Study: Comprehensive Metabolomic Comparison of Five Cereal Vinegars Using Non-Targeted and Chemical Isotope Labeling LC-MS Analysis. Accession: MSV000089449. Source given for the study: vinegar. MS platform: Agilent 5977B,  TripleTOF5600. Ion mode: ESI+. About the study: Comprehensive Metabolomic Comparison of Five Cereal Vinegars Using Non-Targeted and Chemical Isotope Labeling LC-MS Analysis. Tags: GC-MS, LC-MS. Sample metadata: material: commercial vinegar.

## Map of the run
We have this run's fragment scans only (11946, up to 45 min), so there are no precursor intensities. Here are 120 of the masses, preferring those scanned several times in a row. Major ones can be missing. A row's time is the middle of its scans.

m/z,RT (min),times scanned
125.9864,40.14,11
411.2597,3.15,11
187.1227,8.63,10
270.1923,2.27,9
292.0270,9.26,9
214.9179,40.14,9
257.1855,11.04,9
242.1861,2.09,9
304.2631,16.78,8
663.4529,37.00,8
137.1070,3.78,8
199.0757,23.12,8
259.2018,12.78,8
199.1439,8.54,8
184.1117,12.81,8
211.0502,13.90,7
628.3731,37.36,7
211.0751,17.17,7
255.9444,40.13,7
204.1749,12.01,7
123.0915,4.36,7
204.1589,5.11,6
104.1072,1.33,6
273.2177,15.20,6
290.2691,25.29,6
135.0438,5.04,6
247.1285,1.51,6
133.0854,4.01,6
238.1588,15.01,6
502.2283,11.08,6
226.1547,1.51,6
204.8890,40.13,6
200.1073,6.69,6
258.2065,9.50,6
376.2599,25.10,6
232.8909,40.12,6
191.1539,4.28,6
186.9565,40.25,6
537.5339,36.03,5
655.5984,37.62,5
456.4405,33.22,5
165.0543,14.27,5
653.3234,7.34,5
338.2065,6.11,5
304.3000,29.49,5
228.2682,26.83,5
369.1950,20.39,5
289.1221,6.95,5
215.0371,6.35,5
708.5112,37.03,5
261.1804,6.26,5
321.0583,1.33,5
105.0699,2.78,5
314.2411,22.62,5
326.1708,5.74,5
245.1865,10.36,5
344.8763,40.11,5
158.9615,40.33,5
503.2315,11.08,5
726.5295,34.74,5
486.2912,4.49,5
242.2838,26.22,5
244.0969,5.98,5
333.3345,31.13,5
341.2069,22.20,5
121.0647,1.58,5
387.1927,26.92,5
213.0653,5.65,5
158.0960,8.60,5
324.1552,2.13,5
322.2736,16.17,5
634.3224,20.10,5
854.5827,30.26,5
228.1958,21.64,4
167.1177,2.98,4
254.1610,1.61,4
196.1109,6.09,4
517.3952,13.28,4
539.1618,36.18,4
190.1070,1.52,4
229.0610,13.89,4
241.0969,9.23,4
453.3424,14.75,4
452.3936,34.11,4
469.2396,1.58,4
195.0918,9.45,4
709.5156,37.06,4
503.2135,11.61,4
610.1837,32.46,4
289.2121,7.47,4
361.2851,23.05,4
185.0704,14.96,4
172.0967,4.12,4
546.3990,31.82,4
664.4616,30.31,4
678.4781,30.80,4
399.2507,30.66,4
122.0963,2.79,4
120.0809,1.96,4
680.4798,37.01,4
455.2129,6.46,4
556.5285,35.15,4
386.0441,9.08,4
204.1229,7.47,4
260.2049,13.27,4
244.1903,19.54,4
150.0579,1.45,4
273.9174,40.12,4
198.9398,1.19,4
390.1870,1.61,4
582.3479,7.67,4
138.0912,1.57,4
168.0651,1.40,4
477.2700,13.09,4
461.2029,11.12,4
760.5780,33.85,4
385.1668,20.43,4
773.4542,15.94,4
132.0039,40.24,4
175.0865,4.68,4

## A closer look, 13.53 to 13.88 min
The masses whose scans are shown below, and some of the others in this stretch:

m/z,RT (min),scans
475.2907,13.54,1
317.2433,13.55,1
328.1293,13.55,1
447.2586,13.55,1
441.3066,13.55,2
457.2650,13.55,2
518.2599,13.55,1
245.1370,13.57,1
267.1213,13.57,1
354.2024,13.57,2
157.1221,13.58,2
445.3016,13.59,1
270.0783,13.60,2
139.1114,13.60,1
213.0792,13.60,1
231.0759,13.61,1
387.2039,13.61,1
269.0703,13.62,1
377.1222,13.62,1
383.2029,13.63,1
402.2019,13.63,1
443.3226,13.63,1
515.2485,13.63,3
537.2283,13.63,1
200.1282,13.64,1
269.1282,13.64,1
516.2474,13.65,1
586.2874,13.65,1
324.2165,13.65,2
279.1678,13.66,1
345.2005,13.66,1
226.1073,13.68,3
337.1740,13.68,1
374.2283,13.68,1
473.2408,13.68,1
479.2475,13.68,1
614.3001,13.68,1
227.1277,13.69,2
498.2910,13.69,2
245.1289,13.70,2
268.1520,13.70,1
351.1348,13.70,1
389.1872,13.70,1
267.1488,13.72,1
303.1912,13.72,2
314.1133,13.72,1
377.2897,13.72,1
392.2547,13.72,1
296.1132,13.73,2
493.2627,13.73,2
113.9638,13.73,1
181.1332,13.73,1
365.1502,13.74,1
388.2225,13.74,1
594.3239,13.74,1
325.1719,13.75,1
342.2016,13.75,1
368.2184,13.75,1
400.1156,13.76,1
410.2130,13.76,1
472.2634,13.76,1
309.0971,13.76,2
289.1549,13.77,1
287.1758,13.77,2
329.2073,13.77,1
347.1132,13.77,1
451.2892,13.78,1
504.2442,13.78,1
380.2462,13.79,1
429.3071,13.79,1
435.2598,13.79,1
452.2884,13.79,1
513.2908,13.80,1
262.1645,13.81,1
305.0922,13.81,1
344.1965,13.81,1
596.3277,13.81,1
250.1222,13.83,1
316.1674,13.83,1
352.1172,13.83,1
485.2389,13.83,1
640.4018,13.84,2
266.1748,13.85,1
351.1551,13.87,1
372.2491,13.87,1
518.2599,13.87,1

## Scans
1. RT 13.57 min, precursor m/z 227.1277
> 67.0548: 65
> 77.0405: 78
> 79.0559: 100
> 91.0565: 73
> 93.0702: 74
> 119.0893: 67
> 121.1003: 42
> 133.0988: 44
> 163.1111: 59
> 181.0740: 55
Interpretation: Ion formula C12H19O4+; adduct and structure open. Some main peaks are unassigned, so the spectrum may be mixed.

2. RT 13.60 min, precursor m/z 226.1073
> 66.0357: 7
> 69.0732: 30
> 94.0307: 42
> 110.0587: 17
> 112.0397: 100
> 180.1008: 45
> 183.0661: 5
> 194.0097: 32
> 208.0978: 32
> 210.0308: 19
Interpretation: Ion formula probably C11H16NO4+. This scan alone may not settle the call.

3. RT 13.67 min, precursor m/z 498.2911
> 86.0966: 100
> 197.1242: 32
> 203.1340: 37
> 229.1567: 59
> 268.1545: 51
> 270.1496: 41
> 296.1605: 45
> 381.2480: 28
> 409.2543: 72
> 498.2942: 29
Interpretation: By mass alone: 86.0966 C5H12N+. Often a marker: 86.0966 (leucine or isoleucine immonium); isomers are possible.

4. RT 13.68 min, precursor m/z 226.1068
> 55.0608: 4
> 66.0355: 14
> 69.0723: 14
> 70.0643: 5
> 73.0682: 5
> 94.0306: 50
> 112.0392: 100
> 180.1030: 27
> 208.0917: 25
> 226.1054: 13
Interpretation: C11H16NO4+; most likely C11H15NO4 as [M+H]+. No structure assigned. This scan alone may not settle the call. Confidence 0.72.
Peaks:
  70.0643 C4H8N+
  112.0392 C5H6NO2+
  180.1030 C10H14NO2+
  226.1054 C11H16NO4+ (precursor)

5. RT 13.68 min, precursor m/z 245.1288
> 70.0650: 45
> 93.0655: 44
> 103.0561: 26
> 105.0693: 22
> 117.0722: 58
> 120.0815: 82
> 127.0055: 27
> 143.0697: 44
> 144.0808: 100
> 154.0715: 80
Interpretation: Ion formula C14H17N2O2+; adduct and structure open.

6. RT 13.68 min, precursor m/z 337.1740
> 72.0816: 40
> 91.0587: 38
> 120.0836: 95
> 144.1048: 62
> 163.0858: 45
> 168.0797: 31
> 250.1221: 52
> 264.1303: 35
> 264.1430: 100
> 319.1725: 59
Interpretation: Ion formula C17H25N2O5+; adduct and structure open. This scan alone may not settle the call.

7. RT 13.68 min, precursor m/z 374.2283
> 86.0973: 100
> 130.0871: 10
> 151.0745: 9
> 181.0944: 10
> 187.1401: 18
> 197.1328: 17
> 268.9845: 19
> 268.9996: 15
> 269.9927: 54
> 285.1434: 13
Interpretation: Ion formula probably C17H32N3O6+. This ion alone may not settle the call. Confidence 0.70.
Peaks:
  86.0973 C5H12N+
  130.0871 C6H12NO2+
  197.1328 C15H17+
  285.1434 C13H21N2O5+

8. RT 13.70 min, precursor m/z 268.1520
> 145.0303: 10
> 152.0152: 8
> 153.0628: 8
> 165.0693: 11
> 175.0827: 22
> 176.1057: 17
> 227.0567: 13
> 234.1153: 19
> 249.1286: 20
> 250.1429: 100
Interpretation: Precursor loses H2O to 250.1429. Candidate ion formulas, none certain: C14H22NO4+, score 0.62. Top candidate: [M+H]+ of C14H21NO4. Assuming C14H22NO4+: assigned product ions: 250.1429 C14H20NO3+, 165.0693 C13H9+.

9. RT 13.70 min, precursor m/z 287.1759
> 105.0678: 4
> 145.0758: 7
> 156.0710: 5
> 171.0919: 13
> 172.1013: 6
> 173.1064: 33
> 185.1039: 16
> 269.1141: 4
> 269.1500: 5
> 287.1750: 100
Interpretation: By mass alone: 171.0919 C11H11N2+, 145.0758 C9H9N2+.

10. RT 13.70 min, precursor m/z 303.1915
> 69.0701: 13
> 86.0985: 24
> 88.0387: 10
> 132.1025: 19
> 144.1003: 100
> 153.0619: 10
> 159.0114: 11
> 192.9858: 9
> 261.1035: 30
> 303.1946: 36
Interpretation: Ion formula probably C14H27N2O5+. This spectrum alone may not be enough to confirm it.

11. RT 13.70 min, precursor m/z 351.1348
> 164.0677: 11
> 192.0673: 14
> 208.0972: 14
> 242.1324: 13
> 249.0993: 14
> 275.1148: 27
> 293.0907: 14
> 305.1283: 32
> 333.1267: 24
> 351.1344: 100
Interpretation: Precursor loses H2O to 333.1267. Candidate ion formulas, none certain: C15H24N2NaO4S+, score 0.08.

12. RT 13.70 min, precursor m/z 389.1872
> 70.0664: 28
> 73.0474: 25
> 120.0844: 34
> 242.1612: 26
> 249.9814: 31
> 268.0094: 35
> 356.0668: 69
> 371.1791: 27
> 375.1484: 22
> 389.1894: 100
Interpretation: Precursor loses H2O to 371.1791. By mass alone: 70.0664 C4H8N+. Often a marker: 70.0664 (proline immonium); isomers are possible.

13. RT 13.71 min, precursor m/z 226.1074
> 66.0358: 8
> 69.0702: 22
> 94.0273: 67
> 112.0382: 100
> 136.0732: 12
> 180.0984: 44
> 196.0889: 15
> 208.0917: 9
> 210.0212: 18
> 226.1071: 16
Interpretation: Ion formula probably C11H16NO4+. This scan alone may not settle the call.

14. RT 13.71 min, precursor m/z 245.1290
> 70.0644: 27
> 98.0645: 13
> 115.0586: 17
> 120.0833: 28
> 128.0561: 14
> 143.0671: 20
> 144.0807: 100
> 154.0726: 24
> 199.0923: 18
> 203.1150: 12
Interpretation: C14H17N2O2+; most likely C14H16N2O2 as [M+H]+. No structure assigned.

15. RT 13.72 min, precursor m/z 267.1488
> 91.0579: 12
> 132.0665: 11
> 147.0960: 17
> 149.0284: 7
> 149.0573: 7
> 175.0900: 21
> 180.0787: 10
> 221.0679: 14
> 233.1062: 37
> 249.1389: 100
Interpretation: Ion formula probably C17H19N2O+.

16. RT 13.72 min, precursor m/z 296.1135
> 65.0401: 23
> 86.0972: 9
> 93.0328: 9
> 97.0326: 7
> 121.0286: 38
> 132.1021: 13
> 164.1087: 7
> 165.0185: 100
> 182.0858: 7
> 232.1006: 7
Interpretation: C14H18NO6+; most likely C14H17NO6 as [M+H]+. No structure assigned. Confidence 0.95. Likely class: Carboxylic acids and derivatives.
Peaks:
  86.0972 C5H12N+
  93.0328 C6H5O+
  121.0286 C7H5O2+
  132.1021 C6H14NO2+
  165.0185 C8H5O4+

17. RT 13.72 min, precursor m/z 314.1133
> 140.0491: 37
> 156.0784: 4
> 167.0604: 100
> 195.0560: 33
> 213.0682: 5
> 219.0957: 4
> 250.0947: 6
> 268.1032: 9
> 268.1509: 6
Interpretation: [M+H]+ of C16H15N3O4; best candidate, uncertain: CC(O)C(NC(=O)c1cc2c(cn1)[nH]c1ccccc12)C(=O)O. Confidence 0.51.
Peaks:
  140.0491 C10H6N+
  167.0604 C11H7N2+
  195.0560 C12H7N2O+
Chance of each structure for C16H15N3O4 [M+H]+:
  CC(O)C(NC(=O)c1cc2c(cn1)[nH]c1ccccc12)C(=O)O, p=0.51
  something else, p=0.49

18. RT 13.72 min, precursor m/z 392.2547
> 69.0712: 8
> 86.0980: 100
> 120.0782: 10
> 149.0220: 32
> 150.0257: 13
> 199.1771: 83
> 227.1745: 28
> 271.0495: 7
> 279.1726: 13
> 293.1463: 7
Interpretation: Ion formula C21H34N3O4+; adduct and structure open. This scan alone may not settle the call. Some main peaks are unassigned, so the spectrum may be mixed.

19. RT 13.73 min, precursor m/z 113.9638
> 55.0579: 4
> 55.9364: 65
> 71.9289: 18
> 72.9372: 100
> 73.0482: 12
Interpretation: Likely inorganic or metal-containing ion. Confidence 0.80.

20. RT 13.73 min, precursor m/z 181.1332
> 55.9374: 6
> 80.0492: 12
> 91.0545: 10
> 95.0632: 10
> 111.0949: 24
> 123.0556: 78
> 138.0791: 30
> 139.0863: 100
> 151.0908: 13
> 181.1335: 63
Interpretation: C10H17N2O+; most likely C10H16N2O as [M+H]+. No structure assigned. Confidence 0.86.
Peaks:
  80.0492 C5H6N+
  91.0545 C7H7+
  123.0556 C6H7N2O+
  138.0791 C7H10N2O+•
  139.0863 C7H11N2O+
  181.1335 C10H17N2O+ (precursor)
Chance of each structure for C10H16N2O [M+H]+:
  5-Isobutyl-3-methoxy-2-methylpyrazine, COc1nc(CC(C)C)cnc1C, p=0.12
  something else, p=0.88

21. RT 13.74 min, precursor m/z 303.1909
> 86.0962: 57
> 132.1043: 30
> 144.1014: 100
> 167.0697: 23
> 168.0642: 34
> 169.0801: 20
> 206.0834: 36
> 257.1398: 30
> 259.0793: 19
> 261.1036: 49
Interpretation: Ion formula probably C14H27N2O5+.

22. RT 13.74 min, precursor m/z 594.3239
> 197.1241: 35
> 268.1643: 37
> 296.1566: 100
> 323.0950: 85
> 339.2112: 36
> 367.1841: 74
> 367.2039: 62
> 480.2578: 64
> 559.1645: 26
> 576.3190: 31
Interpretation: Unknown.

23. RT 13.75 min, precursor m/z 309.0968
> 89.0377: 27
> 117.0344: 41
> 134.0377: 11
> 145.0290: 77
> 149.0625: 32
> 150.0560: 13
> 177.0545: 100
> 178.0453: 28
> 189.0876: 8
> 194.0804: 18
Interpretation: C15H17O7+; most likely C15H16O7 as [M+H]+. No structure assigned. Confidence 0.83. Likely class: Cinnamic acids and derivatives.
Peaks:
  89.0377 C7H5+
  117.0344 C8H5O+
  134.0377 C8H6O2+•
  145.0290 C9H5O2+
  177.0545 C10H9O3+

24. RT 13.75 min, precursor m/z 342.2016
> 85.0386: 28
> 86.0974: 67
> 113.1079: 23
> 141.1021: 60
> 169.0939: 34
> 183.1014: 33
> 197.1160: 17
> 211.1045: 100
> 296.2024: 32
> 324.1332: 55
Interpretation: Ion formula probably C16H28N3O5+. This spectrum alone may not be enough to confirm it.

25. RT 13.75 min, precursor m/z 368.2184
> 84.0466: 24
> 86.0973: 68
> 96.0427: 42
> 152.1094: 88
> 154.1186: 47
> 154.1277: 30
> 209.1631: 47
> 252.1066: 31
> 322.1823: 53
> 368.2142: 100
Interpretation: By mass alone: 86.0973 C5H12N+. Often a marker: 86.0973 (leucine or isoleucine immonium); isomers are possible.

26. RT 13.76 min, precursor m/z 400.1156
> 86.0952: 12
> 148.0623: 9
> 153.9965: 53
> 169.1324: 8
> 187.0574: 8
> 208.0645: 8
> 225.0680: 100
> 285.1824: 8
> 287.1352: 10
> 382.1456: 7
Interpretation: Ion formula probably C16H22N3O7S+. Confidence 0.57. Likely class: Carboxylic acids and derivatives.
Peaks:
  153.9965 C6H4NO2S+
  208.0645 C7H14NO4S+
  225.0680 C13H9N2O2+
  287.1352 C13H21NO6+•
Chance of each structure for C16H21N3O7S [M+H]+:
  C=CS(=O)(=O)Nc1ccc(CC(N)C(=O)NC(CCC(=O)O)C(=O)O)cc1 (in silico), p=0.11
  something else, p=0.89

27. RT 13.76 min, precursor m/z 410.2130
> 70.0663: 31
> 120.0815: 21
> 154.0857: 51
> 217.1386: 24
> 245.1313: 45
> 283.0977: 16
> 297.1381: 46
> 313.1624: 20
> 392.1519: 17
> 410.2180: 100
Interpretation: By mass alone: 120.0815 C8H10N+, 70.0663 C4H8N+. Often a marker: 120.0815 (phenylalanine immonium), 70.0663 (proline immonium); isomers are possible.

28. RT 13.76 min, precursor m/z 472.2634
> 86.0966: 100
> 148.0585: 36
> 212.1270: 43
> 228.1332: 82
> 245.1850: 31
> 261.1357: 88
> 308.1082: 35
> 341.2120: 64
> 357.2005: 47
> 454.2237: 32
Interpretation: By mass alone: 86.0966 C5H12N+. Often a marker: 86.0966 (leucine or isoleucine immonium); isomers are possible.

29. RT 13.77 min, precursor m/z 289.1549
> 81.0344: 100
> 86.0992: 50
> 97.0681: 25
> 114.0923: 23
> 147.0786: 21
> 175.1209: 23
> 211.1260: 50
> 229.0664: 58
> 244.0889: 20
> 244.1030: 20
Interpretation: By mass alone: 114.0923 C6H12NO+, 81.0344 C5H5O+.

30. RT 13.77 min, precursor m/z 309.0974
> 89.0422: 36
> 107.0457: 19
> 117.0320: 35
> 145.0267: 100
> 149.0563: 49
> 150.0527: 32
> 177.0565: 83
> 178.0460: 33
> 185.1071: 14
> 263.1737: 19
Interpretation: Ion formula probably C15H17O7+. This scan alone may not settle the call. Some main peaks are unassigned, so the spectrum may be mixed.

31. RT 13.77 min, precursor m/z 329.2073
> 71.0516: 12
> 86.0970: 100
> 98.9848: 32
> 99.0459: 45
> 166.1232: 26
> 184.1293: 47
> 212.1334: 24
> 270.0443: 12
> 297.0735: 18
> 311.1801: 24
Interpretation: By mass alone: 86.0970 C5H12N+. Often a marker: 86.0970 (leucine or isoleucine immonium); isomers are possible.

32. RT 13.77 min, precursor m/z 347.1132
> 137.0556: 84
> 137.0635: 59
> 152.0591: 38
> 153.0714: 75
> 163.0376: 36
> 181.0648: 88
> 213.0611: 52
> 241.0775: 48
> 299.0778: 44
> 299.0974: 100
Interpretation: By mass alone: 153.0714 C12H9+.

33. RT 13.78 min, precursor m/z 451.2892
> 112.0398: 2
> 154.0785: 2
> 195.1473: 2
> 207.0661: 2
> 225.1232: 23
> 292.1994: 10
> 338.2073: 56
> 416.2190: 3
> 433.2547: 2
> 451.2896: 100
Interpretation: C21H40N4NaO5+; most likely C21H40N4O5 as [M+Na]+. No structure assigned. Confidence 0.96. Likely class: Polypeptides.
Peaks:
  112.0398 C5H6NO2+
  225.1232 C11H17N2O3+
  292.1994 C14H27N3NaO2+
  451.2896 C21H40N4NaO5+ (precursor)

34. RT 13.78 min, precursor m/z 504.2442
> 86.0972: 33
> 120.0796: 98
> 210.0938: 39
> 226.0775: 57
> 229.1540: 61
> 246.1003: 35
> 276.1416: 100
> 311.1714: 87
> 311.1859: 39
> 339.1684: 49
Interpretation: C24H34N5O7+; most likely C24H33N5O7 as [M+H]+. No structure assigned. This scan alone may not settle the call. Confidence 0.79.
Peaks:
  86.0972 C5H12N+
  311.1714 C14H23N4O4+
  339.1684 C15H23N4O5+

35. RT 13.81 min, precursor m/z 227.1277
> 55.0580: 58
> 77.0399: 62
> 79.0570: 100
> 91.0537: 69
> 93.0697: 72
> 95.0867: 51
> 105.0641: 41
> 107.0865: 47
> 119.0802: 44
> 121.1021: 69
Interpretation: C12H19O4+; most likely C12H18O4 as [M+H]+. No structure assigned. Some main peaks are unassigned, so the spectrum may be mixed.

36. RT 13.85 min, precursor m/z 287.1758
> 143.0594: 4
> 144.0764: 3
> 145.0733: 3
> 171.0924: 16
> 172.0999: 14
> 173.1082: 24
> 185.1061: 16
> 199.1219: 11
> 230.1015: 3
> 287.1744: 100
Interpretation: No annotation.

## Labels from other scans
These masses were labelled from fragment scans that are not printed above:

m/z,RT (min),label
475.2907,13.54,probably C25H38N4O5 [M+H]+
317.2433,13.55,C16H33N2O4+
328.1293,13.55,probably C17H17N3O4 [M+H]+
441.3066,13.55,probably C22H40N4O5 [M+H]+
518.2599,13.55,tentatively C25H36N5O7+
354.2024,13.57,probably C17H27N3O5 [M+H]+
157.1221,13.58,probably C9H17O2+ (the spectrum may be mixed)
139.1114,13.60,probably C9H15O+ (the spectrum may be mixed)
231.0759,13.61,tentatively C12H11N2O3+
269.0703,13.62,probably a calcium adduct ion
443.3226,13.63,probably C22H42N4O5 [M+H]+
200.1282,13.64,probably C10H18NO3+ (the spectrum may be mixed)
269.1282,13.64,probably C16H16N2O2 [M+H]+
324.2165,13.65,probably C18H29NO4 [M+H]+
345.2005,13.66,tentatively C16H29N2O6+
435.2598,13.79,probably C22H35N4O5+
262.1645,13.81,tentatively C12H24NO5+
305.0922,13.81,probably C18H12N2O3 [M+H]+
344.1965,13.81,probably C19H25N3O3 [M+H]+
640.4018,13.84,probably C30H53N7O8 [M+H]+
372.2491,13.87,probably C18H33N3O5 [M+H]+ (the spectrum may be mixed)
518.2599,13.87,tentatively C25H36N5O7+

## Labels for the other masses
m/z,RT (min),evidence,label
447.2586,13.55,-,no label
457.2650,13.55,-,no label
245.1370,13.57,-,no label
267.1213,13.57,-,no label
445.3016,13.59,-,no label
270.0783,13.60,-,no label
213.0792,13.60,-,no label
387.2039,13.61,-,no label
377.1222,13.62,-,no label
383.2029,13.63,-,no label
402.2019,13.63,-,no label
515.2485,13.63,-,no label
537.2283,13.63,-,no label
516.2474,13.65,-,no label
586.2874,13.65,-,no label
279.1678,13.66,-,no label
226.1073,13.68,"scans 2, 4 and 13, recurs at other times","probably C11H15NO4 [M+H]+ (perhaps background, or a peak's tail)"
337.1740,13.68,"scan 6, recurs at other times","probably C17H25N2O5+ (perhaps background, or a peak's tail)"
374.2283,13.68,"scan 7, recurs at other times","tentatively C17H32N3O6+ (perhaps background, or a peak's tail)"
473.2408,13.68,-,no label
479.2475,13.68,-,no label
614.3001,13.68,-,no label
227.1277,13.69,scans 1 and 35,probably C12H18O4 [M+H]+ (the spectrum may be mixed)
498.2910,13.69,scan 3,no label
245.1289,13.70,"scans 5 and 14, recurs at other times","probably C14H16N2O2 [M+H]+ (perhaps background, or a peak's tail)"
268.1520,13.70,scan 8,no label
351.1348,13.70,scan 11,no label
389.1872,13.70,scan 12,no label
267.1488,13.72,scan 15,tentatively C17H19N2O+
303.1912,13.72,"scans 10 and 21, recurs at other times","tentatively C14H27N2O5+ (perhaps background, or a peak's tail)"
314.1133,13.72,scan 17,"tentatively CC(O)C(NC(=O)c1cc2c(cn1)[nH]c1ccccc12)C(=O)O, C16H15N3O4 [M+H]+"
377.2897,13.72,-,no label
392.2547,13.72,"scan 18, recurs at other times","probably C21H34N3O4+ (the spectrum may be mixed) (perhaps background, or a peak's tail)"
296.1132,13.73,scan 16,probably C14H17NO6 [M+H]+
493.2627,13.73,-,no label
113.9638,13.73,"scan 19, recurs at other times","probably an inorganic or metal-containing ion (perhaps background, or a peak's tail)"
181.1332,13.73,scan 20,probably C10H16N2O [M+H]+
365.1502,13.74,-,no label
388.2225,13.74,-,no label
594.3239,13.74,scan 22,no label
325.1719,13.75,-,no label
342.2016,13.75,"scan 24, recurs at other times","tentatively C16H28N3O5+ (perhaps background, or a peak's tail)"
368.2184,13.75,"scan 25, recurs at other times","no label (perhaps background, or a peak's tail)"
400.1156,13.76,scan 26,tentatively C16H22N3O7S+
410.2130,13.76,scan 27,no label
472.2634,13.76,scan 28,no label
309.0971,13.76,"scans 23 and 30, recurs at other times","probably C15H16O7 [M+H]+ (perhaps background, or a peak's tail)"
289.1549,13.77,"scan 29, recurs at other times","no label (perhaps background, or a peak's tail)"
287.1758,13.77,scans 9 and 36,no label
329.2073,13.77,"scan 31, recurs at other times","no label (perhaps background, or a peak's tail)"
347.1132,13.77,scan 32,no label
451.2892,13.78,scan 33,probably C21H40N4O5 [M+Na]+
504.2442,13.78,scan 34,probably C24H33N5O7 [M+H]+
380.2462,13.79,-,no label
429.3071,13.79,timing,probably [M+H]+ of the molecule that gives 451.2892 (C21H40N4O5)
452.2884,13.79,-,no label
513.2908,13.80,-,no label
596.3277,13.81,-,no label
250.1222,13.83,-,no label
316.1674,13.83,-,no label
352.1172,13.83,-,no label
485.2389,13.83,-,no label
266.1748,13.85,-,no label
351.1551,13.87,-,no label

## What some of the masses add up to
- At 13.78 min, 2 masses probably come from one molecule, C21H40N4O5: 451.2892 [M+Na]+ and 429.3071 [M+H]+.